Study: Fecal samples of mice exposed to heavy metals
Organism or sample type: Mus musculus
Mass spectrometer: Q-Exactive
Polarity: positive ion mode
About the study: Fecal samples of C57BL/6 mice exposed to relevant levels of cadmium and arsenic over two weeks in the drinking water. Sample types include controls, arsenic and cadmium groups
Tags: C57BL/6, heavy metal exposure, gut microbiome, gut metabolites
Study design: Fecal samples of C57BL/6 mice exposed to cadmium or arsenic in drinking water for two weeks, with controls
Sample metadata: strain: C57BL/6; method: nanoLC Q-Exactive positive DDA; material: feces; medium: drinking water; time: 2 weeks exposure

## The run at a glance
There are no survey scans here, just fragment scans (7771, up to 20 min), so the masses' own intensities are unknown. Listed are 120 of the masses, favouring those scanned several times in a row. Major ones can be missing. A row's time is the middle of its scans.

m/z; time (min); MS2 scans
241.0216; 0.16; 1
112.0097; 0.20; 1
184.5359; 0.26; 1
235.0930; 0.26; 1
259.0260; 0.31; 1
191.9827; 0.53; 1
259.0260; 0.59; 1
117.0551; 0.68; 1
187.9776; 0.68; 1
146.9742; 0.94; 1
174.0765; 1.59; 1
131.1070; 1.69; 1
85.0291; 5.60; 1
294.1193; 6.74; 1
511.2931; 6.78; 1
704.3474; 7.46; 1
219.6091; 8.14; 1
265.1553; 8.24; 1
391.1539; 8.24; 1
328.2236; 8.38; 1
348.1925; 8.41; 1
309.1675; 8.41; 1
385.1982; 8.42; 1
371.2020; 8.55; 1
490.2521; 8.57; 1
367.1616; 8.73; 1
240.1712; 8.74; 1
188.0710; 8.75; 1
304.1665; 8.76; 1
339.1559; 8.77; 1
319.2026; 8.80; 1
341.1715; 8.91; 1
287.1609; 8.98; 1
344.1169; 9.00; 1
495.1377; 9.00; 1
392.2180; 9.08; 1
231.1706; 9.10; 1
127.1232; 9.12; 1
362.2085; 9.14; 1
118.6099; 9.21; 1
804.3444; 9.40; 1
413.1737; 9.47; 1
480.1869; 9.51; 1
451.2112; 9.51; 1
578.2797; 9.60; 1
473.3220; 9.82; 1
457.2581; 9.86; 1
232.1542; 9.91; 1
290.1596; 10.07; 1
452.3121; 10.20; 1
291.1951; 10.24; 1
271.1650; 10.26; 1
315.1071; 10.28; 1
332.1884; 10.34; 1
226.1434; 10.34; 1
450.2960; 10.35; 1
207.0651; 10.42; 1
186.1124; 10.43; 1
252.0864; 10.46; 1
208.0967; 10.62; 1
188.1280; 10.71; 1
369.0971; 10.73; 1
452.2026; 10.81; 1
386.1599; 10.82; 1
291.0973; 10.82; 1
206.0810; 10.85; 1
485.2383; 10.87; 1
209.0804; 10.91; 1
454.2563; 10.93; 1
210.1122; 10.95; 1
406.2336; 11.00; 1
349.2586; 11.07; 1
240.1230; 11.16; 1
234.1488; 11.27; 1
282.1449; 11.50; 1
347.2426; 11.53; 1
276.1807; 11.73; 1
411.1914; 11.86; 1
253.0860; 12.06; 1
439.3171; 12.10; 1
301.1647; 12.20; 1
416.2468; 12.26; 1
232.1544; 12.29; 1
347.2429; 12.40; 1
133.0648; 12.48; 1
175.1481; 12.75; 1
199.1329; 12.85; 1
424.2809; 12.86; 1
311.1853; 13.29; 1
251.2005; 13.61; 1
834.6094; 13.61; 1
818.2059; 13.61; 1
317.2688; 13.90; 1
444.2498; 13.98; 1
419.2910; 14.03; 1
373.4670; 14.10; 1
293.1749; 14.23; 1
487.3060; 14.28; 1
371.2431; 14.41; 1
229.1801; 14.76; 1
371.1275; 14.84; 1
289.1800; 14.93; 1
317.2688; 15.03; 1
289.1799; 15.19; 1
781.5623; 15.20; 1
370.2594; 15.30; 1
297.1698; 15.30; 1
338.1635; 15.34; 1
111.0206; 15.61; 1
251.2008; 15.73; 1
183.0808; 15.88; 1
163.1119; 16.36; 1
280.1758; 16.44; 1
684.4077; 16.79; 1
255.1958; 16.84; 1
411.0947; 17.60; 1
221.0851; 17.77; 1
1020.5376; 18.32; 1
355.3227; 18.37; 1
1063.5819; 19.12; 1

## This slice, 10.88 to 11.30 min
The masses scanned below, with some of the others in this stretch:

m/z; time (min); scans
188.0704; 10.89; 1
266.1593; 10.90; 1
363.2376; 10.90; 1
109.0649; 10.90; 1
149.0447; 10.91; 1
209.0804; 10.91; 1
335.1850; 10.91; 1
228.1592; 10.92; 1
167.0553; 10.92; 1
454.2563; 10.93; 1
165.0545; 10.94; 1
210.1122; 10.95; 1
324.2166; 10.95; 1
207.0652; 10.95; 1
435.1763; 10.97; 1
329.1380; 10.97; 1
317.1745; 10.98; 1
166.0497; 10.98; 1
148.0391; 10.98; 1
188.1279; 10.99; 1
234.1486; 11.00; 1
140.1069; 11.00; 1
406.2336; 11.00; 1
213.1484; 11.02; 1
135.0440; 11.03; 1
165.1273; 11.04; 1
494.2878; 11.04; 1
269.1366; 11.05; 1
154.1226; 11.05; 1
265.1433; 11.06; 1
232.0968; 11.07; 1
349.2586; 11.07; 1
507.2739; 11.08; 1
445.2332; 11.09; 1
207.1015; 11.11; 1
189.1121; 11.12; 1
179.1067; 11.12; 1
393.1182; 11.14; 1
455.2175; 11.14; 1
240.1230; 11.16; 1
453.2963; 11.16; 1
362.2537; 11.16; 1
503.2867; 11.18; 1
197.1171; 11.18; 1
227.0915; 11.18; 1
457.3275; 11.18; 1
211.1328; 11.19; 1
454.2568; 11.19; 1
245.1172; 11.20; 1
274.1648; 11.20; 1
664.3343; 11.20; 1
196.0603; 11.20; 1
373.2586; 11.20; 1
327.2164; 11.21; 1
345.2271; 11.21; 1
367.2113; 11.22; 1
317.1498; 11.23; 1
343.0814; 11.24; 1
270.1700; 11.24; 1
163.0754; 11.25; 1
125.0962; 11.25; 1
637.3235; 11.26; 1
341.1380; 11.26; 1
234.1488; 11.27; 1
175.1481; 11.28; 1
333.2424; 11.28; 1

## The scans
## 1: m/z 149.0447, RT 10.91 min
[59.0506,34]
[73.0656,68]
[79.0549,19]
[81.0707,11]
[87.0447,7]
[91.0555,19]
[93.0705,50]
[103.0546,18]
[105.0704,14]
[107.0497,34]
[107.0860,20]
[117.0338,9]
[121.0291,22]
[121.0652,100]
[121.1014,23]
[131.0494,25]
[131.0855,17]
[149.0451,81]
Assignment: By mass alone: 91.0555 C7H7+, 87.0447 C4H7O2+, 79.0549 C6H7+, 73.0656 C4H9O+. Commonly read as 91.0555 (benzyl or tropylium), though other structures fit. Formula: undetermined. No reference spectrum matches.

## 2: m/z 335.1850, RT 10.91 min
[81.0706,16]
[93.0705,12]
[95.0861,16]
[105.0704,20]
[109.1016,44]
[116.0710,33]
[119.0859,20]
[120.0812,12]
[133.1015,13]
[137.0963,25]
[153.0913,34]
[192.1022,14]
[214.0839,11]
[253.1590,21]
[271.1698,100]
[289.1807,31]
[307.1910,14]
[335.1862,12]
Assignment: Precursor loses CO to 307.1910, CH2O2 to 289.1807, CH2O2 + H2O to 271.1698. By mass alone: 133.1015 C10H13+, 120.0812 C8H10N+, 119.0859 C9H11+, 116.0710 C5H10NO2+, 109.1016 C8H13+, 105.0704 C8H9+, 95.0861 C7H11+, 93.0705 C7H9+, 81.0706 C6H9+. Formula: undetermined. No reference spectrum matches.

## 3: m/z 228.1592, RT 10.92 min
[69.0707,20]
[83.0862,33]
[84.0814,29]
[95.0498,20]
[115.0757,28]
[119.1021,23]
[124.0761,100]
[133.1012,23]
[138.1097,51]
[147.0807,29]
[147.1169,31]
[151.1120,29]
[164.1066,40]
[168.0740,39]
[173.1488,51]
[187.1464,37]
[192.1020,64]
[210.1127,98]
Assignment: Best ion formula, uncertain: C12H22NO3+. This scan alone may not settle the call. Confidence 0.76.
Fragment ions:
- m/z 151.1120 C10H15O+ (loss of C2H7NO2)
- m/z 147.1169 C11H15+
- m/z 147.0807 C10H11O+
- m/z 133.1012 C10H13+
- m/z 115.0757 C6H11O2+
- m/z 95.0498 C6H7O+
- m/z 83.0862 C6H11+
- m/z 69.0707 C5H9+

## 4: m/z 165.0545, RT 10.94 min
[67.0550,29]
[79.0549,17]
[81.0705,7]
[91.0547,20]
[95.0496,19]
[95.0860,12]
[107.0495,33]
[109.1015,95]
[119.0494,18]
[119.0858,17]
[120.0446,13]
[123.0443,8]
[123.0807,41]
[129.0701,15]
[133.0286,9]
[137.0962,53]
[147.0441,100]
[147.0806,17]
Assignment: Best ion formula, uncertain: C9H9O3+. Some main peaks are unassigned, so the spectrum may be mixed.

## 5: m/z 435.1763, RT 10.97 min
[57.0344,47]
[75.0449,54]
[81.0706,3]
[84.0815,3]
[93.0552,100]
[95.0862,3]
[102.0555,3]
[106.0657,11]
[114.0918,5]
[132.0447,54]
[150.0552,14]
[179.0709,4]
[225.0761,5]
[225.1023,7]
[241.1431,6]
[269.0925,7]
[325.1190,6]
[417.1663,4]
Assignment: Best ion formula, uncertain: C21H27N2O8+. Confidence 0.63.
Structure candidates for C21H26N2O8 [M+H]+, most likely first:
- O=C(Nc1ccc(Cc2ccc(NC(=O)OCC(O)CO)cc2)cc1)OCC(O)CO (in silico) 0.18
- something else 0.82
Fragment ions:
- m/z 325.1190 C18H17N2O4+
- m/z 269.0925 C15H13N2O3+
- m/z 241.1431 C13H21O4+
- m/z 225.1023 C14H13N2O+
- m/z 225.0761 C11H13O5+
- m/z 150.0552 C8H8NO2+
- m/z 132.0447 C8H6NO+
- m/z 114.0918 C6H12NO+
- m/z 106.0657 C7H8N+
- m/z 93.0552 C3H9O3+
- m/z 75.0449 C3H7O2+
- m/z 57.0344 C3H5O+

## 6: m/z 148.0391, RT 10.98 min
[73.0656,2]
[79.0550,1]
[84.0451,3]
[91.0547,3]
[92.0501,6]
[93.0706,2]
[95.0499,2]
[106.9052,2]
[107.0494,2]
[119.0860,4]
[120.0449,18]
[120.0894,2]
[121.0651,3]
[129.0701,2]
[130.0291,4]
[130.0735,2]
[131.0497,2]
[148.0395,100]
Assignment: Composition C8H6NO2+; not identified further.

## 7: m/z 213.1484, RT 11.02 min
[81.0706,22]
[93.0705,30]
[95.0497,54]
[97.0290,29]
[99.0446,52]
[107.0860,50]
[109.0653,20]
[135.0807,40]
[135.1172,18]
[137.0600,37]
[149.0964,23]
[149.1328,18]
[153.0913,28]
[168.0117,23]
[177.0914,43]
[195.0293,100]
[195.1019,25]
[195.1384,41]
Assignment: Ion C12H21O3+, likely [M+H]+ of C12H20O3; structure open. Confidence 0.85.
Fragment ions:
- m/z 195.1384 C12H19O2+ (loss of H2O)
- m/z 153.0913 C9H13O2+ (loss of C3H8O)
- m/z 149.1328 C11H17+ (loss of CH2O2 + H2O)
- m/z 149.0964 C10H13O+
- m/z 135.1172 C10H15+ (loss of C2H6O3)
- m/z 135.0807 C9H11O+
- m/z 109.0653 C7H9O+
- m/z 107.0860 C8H11+
- m/z 99.0446 C5H7O2+
- m/z 97.0290 C5H5O2+
- m/z 95.0497 C6H7O+
- m/z 93.0705 C7H9+
- m/z 81.0706 C6H9+

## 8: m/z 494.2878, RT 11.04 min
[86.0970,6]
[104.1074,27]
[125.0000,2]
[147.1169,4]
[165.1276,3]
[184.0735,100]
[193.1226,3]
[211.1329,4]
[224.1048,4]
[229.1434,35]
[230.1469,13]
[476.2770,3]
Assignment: A weak lead: PC 15:1, C23H44NO8P, [M+H]+. Confidence 0.80.
Fragment ions:
- m/z 229.1434 C12H21O4+
- m/z 184.0735 C5H15NO4P+
- m/z 147.1169 C11H15+
- m/z 104.1074 C5H14NO+
- m/z 86.0970 C5H12N+

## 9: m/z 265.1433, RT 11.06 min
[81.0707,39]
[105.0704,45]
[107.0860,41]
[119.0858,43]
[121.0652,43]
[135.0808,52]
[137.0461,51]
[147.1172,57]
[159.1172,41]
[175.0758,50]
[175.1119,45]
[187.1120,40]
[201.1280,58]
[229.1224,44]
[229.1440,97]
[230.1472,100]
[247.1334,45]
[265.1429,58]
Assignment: Ion C15H21O4+, likely [M+H]+ of C15H20O4; structure open. Confidence 0.82.
Fragment ions:
- m/z 265.1429 precursor
- m/z 247.1334 C15H19O3+ (loss of H2O)
- m/z 229.1224 C15H17O2+ (loss of 2 H2O)
- m/z 201.1280 C14H17O+ (loss of CH2O2 + H2O)
- m/z 187.1120 C13H15O+ (loss of C2H6O3)
- m/z 175.1119 C12H15O+ (loss of C3H6O3)
- m/z 175.0758 C11H11O2+ (loss of C4H10O2)
- m/z 159.1172 C12H15+
- m/z 147.1172 C11H15+
- m/z 135.0808 C9H11O+
- m/z 121.0652 C8H9O+
- m/z 119.0858 C9H11+
- m/z 107.0860 C8H11+
- m/z 105.0704 C8H9+
- m/z 81.0707 C6H9+

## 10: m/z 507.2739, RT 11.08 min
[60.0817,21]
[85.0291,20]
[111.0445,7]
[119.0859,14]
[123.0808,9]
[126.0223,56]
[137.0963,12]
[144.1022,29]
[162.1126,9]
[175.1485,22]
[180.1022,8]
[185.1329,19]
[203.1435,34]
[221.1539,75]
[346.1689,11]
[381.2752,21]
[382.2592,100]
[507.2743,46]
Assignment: Best ion formula, uncertain: C23H43N2O8S+. Confidence 0.51.
Fragment ions:
- m/z 507.2743 precursor
- m/z 382.2592 C21H36NO5+
- m/z 381.2752 C21H37N2O4+
- m/z 346.1689 C16H28NO5S+
- m/z 221.1539 C14H21O2+
- m/z 203.1435 C14H19O+
- m/z 185.1329 C14H17+
- m/z 180.1022 C10H14NO2+
- m/z 175.1485 C13H19+
- m/z 162.1126 C7H16NO3+
- m/z 144.1022 C7H14NO2+
- m/z 137.0963 C9H13O+
- m/z 126.0223 C2H8NO3S+
- m/z 123.0808 C8H11O+
- m/z 119.0859 C9H11+
- m/z 111.0445 C6H7O2+
- m/z 85.0291 C4H5O2+
- m/z 60.0817 C3H10N+

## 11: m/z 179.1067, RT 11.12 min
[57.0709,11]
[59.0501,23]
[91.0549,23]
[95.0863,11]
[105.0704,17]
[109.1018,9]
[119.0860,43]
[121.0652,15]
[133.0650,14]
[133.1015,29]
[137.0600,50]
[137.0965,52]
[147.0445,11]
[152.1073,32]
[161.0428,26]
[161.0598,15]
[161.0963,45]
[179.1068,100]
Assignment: Ion C11H15O2+, likely [M+H]+ of C11H14O2; structure open. Confidence 0.81.
Fragment ions:
- m/z 179.1068 precursor
- m/z 161.0963 C11H13O+ (loss of H2O)
- m/z 137.0965 C9H13O+ (loss of C2H2O)
- m/z 137.0600 C8H9O2+ (loss of C3H6)
- m/z 133.1015 C10H13+ (loss of CH2O2)
- m/z 133.0650 C9H9O+ (loss of C2H6O)
- m/z 121.0652 C8H9O+ (loss of C3H6O)
- m/z 119.0860 C9H11+ (loss of C2H4O2)
- m/z 109.1018 C8H13+ (loss of C3H2O2)
- m/z 105.0704 C8H9+ (loss of C3H6O2)
- m/z 95.0863 C7H11+ (loss of C4H4O2)
- m/z 91.0549 C7H7+ (loss of C4H8O2)
- m/z 59.0501 C3H7O+
- m/z 57.0709 C4H9+

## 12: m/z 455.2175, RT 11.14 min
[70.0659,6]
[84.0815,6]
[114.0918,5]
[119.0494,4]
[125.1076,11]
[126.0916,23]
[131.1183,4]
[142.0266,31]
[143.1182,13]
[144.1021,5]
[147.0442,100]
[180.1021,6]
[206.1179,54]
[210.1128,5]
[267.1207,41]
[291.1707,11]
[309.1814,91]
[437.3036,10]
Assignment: By mass alone: 125.1076 C7H13N2+, 84.0815 C5H10N+, 70.0659 C4H8N+. Formula: undetermined. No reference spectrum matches.

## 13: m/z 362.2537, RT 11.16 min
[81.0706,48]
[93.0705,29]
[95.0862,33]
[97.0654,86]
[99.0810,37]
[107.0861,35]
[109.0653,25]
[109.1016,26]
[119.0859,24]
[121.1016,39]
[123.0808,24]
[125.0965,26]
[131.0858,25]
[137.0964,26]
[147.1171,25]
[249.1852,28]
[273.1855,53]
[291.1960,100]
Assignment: Ion C18H36NO6+, likely [M+NH4]+ of C18H32O6; structure open. Confidence 0.97.
Structure candidates for C18H32O6 [M+NH4]+, most likely first:
- delta10-13-PhytoF, CCC1OC(C(O)C=CC(O)CCCCCCCC(=O)O)CC1O 0.06
- delta14-10-PhytoF, CCC(O)C=CC1OC(C(O)CCCCCCCC(=O)O)CC1O 0.06
- delta14-9-PhytoF, CCC(O)C=CC(O)C1CC(O)C(CCCCCCCC(=O)O)O1 0.05
- FA 18:2+4O, CCC(O)C1CC(O)C(C=CC(O)CCCCCCCC(=O)O)O1 0.04
- something else 0.79
Fragment ions:
- m/z 291.1960 C18H27O3+
- m/z 273.1855 C18H25O2+
- m/z 249.1852 C16H25O2+
- m/z 147.1171 C11H15+
- m/z 137.0964 C9H13O+
- m/z 131.0858 C10H11+
- m/z 125.0965 C8H13O+
- m/z 123.0808 C8H11O+
- m/z 121.1016 C9H13+
- m/z 119.0859 C9H11+
- m/z 109.1016 C8H13+
- m/z 109.0653 C7H9O+
- m/z 107.0861 C8H11+
- m/z 99.0810 C6H11O+
- m/z 97.0654 C6H9O+
- m/z 95.0862 C7H11+
- m/z 93.0705 C7H9+
- m/z 81.0706 C6H9+

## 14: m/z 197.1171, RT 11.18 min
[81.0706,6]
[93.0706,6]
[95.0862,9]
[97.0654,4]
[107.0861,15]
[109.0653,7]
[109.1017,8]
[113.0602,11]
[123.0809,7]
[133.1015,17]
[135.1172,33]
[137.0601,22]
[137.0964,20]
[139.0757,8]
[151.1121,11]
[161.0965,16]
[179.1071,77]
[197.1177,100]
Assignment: [M+H]+ of C11H16O3; best candidate, uncertain: Loliolide, CC1(C)CC(O)CC2(C)OC(=O)C=C12. Confidence 0.61.
Structure candidates for C11H16O3 [M+H]+, most likely first:
- Loliolide, CC1(C)CC(O)CC2(C)OC(=O)C=C12 0.61
- something else 0.39
Fragment ions:
- m/z 197.1177 precursor
- m/z 179.1071 C11H15O2+ (loss of H2O)
- m/z 161.0965 C11H13O+ (loss of 2 H2O)
- m/z 151.1121 C10H15O+ (loss of CH2O2)
- m/z 139.0757 C8H11O2+ (loss of C3H6O)
- m/z 137.0964 C9H13O+ (loss of C2H4O2)
- m/z 137.0601 C8H9O2+ (loss of C3H8O)
- m/z 135.1172 C10H15+ (loss of CH2O3)
- m/z 133.1015 C10H13+ (loss of CH2O2 + H2O)
- m/z 123.0809 C8H11O+ (loss of C3H6O2)
- m/z 113.0602 C6H9O2+ (loss of C5H8O)
- m/z 109.1017 C8H13+ (loss of C3H4O3)
- m/z 109.0653 C7H9O+ (loss of C4H8O2)
- m/z 107.0861 C8H11+ (loss of C3H6O3)
- m/z 97.0654 C6H9O+
- m/z 95.0862 C7H11+
- m/z 93.0706 C7H9+
- m/z 81.0706 C6H9+

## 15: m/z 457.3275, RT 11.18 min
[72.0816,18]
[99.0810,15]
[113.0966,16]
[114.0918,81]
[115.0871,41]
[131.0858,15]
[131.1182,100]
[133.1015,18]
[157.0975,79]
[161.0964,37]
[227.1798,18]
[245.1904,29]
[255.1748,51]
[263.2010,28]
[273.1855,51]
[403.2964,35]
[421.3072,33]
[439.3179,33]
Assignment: Ion C24H45N2O6+, likely [M+H]+ of C24H44N2O6; structure open. Confidence 0.85.
Fragment ions:
- m/z 439.3179 C24H43N2O5+ (loss of H2O)
- m/z 421.3072 C24H41N2O4+ (loss of 2 H2O)
- m/z 403.2964 C24H39N2O3+ (loss of 3 H2O)
- m/z 263.2010 C17H27O2+
- m/z 245.1904 C17H25O+
- m/z 227.1798 C17H23+
- m/z 161.0964 C11H13O+
- m/z 157.0975 C7H13N2O2+
- m/z 133.1015 C10H13+
- m/z 131.1182 C6H15N2O+
- m/z 131.0858 C10H11+
- m/z 115.0871 C5H11N2O+
- m/z 114.0918 C6H12NO+
- m/z 113.0966 C7H13O+
- m/z 99.0810 C6H11O+
- m/z 72.0816 C4H10N+

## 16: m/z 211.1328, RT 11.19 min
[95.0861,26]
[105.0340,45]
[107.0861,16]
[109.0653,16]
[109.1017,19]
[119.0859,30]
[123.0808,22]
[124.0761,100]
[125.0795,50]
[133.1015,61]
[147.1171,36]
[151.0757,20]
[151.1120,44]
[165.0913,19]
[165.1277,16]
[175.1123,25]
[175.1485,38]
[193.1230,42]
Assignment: Ion C12H19O3+, likely [M+H]+ of C12H18O3; structure open. Confidence 0.90.
Structure candidates for C12H18O3 [M+H]+, most likely first:
- Jasmonic acid, CCC=CCC1C(=O)CCC1CC(=O)O 0.26
- Botryosphaerinone, CCC=CCC1CC(=O)CC1CC(=O)O 0.04
- CCC=CCC12OC1CCC2CC(=O)O 0.03
- something else 0.67
Fragment ions:
- m/z 193.1230 C12H17O2+ (loss of H2O)
- m/z 175.1123 C12H15O+ (loss of 2 H2O)
- m/z 165.1277 C11H17O+ (loss of CH2O2)
- m/z 165.0913 C10H13O2+ (loss of C2H6O)
- m/z 151.1120 C10H15O+ (loss of C2H4O2)
- m/z 151.0757 C9H11O2+ (loss of C3H8O)
- m/z 147.1171 C11H15+ (loss of CH2O2 + H2O)
- m/z 133.1015 C10H13+ (loss of C2H6O3)
- m/z 123.0808 C8H11O+ (loss of C4H8O2)
- m/z 119.0859 C9H11+ (loss of C3H8O3)
- m/z 109.1017 C8H13+
- m/z 109.0653 C7H9O+
- m/z 107.0861 C8H11+
- m/z 105.0340 C7H5O+
- m/z 95.0861 C7H11+

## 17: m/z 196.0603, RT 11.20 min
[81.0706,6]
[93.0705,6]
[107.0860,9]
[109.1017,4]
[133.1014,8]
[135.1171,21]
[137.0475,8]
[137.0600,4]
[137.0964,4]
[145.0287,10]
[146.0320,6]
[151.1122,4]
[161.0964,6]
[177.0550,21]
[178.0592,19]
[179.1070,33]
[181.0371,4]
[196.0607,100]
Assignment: Best ion formula, uncertain: C9H10NO4+. Another ion of the same compound would help confirm this.

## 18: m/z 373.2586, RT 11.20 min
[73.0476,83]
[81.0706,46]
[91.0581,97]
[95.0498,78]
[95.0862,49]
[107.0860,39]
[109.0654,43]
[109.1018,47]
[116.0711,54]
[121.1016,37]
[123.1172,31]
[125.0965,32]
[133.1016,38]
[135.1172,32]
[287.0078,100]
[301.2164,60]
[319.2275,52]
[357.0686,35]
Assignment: Ion C20H37O6+, likely [M+H]+ of C20H36O6; structure open. Confidence 0.79.
Fragment ions:
- m/z 319.2275 C20H31O3+ (loss of 3 H2O)
- m/z 301.2164 C20H29O2+
- m/z 135.1172 C10H15+
- m/z 133.1016 C10H13+
- m/z 125.0965 C8H13O+
- m/z 123.1172 C9H15+
- m/z 121.1016 C9H13+
- m/z 109.1018 C8H13+
- m/z 109.0654 C7H9O+
- m/z 107.0860 C8H11+
- m/z 95.0862 C7H11+
- m/z 95.0498 C6H7O+
- m/z 81.0706 C6H9+

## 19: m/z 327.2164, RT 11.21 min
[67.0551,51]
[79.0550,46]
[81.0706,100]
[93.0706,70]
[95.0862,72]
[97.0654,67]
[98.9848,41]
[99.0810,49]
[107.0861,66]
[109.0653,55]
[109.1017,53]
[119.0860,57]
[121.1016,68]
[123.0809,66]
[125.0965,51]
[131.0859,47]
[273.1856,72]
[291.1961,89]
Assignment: Ion C18H31O5+, likely [M+H]+ of C18H30O5; structure open. Confidence 0.79.
Fragment ions:
- m/z 291.1961 C18H27O3+ (loss of 2 H2O)
- m/z 273.1856 C18H25O2+ (loss of 3 H2O)
- m/z 131.0859 C10H11+
- m/z 125.0965 C8H13O+
- m/z 123.0809 C8H11O+
- m/z 121.1016 C9H13+
- m/z 119.0860 C9H11+
- m/z 109.1017 C8H13+
- m/z 109.0653 C7H9O+
- m/z 107.0861 C8H11+
- m/z 99.0810 C6H11O+
- m/z 97.0654 C6H9O+
- m/z 95.0862 C7H11+
- m/z 93.0706 C7H9+
- m/z 81.0706 C6H9+
- m/z 79.0550 C6H7+
- m/z 67.0551 C5H7+

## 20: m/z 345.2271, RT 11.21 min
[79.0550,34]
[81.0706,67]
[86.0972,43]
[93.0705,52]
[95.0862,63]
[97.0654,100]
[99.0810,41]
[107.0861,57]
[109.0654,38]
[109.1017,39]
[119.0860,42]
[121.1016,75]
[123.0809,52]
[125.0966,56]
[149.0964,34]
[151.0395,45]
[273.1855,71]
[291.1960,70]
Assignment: Precursor loses 3 H2O to 291.1960. By mass alone: 121.1016 C9H13+, 119.0860 C9H11+, 109.1017 C8H13+, 109.0654 C7H9O+, 107.0861 C8H11+, 99.0810 C6H11O+, 97.0654 C6H9O+, 95.0862 C7H11+, 93.0705 C7H9+, 86.0972 C5H12N+, 81.0706 C6H9+, 79.0550 C6H7+. Commonly read as 86.0972 (leucine or isoleucine immonium), though other structures fit. Formula: undetermined. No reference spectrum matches.

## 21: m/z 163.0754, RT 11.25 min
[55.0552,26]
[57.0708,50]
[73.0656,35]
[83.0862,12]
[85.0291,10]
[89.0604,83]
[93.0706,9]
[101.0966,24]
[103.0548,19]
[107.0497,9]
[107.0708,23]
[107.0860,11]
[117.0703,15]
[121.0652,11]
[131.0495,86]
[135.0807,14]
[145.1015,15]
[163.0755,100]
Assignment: Composition C10H11O2+; not identified further.

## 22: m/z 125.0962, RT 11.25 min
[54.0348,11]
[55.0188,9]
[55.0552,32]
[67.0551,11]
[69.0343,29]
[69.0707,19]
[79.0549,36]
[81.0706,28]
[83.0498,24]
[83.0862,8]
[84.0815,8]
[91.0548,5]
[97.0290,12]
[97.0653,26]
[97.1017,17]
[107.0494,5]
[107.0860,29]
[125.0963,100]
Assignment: Precursor loses H2O to 107.0860, C2H4 to 97.0653, C2H6O to 79.0549, C4H8 to 69.0343. By mass alone: 107.0860 C8H11+, 97.1017 C7H13+, 97.0653 C6H9O+, 84.0815 C5H10N+, 83.0862 C6H11+, 83.0498 C5H7O+, 81.0706 C6H9+, 79.0549 C6H7+, 69.0707 C5H9+, 69.0343 C4H5O+, 67.0551 C5H7+, 55.0552 C4H7+, 55.0188 C3H3O+, 54.0348 C3H4N+. Commonly read as 84.0815 (lysine or pipecolate immonium), though other structures fit. Formula: undetermined. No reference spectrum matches.

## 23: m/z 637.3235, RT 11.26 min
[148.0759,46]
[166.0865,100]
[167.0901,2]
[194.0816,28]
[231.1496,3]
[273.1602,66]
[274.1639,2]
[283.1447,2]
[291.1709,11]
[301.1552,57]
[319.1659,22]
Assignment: Best ion formula, uncertain: C34H45N4O8+. Confidence 0.51.
Fragment ions:
- m/z 319.1659 C17H23N2O4+
- m/z 301.1552 C17H21N2O3+
- m/z 291.1709 C16H23N2O3+
- m/z 273.1602 C16H21N2O2+
- m/z 194.0816 C10H12NO3+
- m/z 166.0865 C9H12NO2+
- m/z 148.0759 C9H10NO+

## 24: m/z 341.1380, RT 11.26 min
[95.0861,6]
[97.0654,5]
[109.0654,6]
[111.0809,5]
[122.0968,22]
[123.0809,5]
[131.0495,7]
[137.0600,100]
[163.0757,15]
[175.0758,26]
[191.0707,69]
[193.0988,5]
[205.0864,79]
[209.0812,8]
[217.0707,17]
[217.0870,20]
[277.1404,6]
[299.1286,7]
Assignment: By mass alone: 122.0968 C8H12N+, 109.0654 C7H9O+, 95.0861 C7H11+. Formula: undetermined. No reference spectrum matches.

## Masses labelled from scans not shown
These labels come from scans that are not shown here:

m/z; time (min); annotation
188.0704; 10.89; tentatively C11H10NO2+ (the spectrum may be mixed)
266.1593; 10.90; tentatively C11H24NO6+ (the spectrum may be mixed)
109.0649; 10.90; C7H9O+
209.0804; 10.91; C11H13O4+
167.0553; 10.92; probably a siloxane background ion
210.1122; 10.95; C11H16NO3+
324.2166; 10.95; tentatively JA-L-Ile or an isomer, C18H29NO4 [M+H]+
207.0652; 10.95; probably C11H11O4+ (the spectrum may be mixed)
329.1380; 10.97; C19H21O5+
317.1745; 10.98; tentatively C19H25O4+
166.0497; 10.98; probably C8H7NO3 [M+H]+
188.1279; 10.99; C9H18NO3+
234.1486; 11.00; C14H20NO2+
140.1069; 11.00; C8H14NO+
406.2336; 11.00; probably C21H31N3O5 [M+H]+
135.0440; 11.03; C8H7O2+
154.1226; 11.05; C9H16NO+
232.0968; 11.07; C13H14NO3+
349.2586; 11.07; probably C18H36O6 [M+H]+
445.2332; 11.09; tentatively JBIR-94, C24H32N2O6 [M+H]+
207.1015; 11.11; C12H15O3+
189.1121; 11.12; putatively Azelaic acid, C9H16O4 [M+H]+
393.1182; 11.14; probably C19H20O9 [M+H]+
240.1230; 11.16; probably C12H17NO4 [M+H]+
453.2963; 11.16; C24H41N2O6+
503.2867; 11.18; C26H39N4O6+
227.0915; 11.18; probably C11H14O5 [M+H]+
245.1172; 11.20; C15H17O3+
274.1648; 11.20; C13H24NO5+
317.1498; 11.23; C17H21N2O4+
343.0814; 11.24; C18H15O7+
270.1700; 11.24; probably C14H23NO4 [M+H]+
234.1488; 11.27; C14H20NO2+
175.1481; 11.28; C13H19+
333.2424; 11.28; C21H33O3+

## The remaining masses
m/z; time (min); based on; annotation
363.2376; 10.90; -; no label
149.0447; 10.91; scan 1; no label
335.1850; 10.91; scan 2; no label
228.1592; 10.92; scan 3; tentatively C12H22NO3+
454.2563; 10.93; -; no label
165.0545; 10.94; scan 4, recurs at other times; tentatively C9H9O3+ (the spectrum may be mixed) (perhaps background, or a peak's tail)
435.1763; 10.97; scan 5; tentatively C21H27N2O8+
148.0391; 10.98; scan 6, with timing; probably [M+H-H2O]+ of the molecule that gives 166.0497 (C8H7NO3)
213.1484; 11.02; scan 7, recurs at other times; probably C12H20O3 [M+H]+ (perhaps background, or a peak's tail)
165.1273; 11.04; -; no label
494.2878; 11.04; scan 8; tentatively PC 15:1, C23H44NO8P [M+H]+
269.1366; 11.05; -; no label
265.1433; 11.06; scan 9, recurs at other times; probably C15H20O4 [M+H]+ (perhaps background, or a peak's tail)
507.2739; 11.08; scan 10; tentatively C23H43N2O8S+
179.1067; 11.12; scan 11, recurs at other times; probably C11H14O2 [M+H]+ (perhaps background, or a peak's tail)
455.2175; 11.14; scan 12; no label
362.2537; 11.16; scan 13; probably C18H32O6 [M+NH4]+
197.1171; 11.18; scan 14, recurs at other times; tentatively Loliolide, C11H16O3 [M+H]+ (perhaps background, or a peak's tail)
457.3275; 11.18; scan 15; probably C24H44N2O6 [M+H]+
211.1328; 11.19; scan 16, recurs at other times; probably C12H18O3 [M+H]+ (perhaps background, or a peak's tail)
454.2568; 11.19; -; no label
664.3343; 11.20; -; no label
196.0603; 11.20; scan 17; tentatively C9H10NO4+
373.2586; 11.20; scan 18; probably C20H36O6 [M+H]+
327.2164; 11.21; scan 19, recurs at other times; probably C18H30O5 [M+H]+ (perhaps background, or a peak's tail)
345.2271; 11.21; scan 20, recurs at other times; no label (perhaps background, or a peak's tail)
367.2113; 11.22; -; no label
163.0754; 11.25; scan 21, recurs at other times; probably C10H11O2+ (perhaps background, or a peak's tail)
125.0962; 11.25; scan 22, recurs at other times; no label (perhaps background, or a peak's tail)
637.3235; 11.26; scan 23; tentatively C34H45N4O8+
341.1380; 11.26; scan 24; no label

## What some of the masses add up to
- At 10.98 min, 2 masses probably come from one molecule, C8H7NO3: 166.0497 [M+H]+ and 148.0391 [M+H-H2O]+.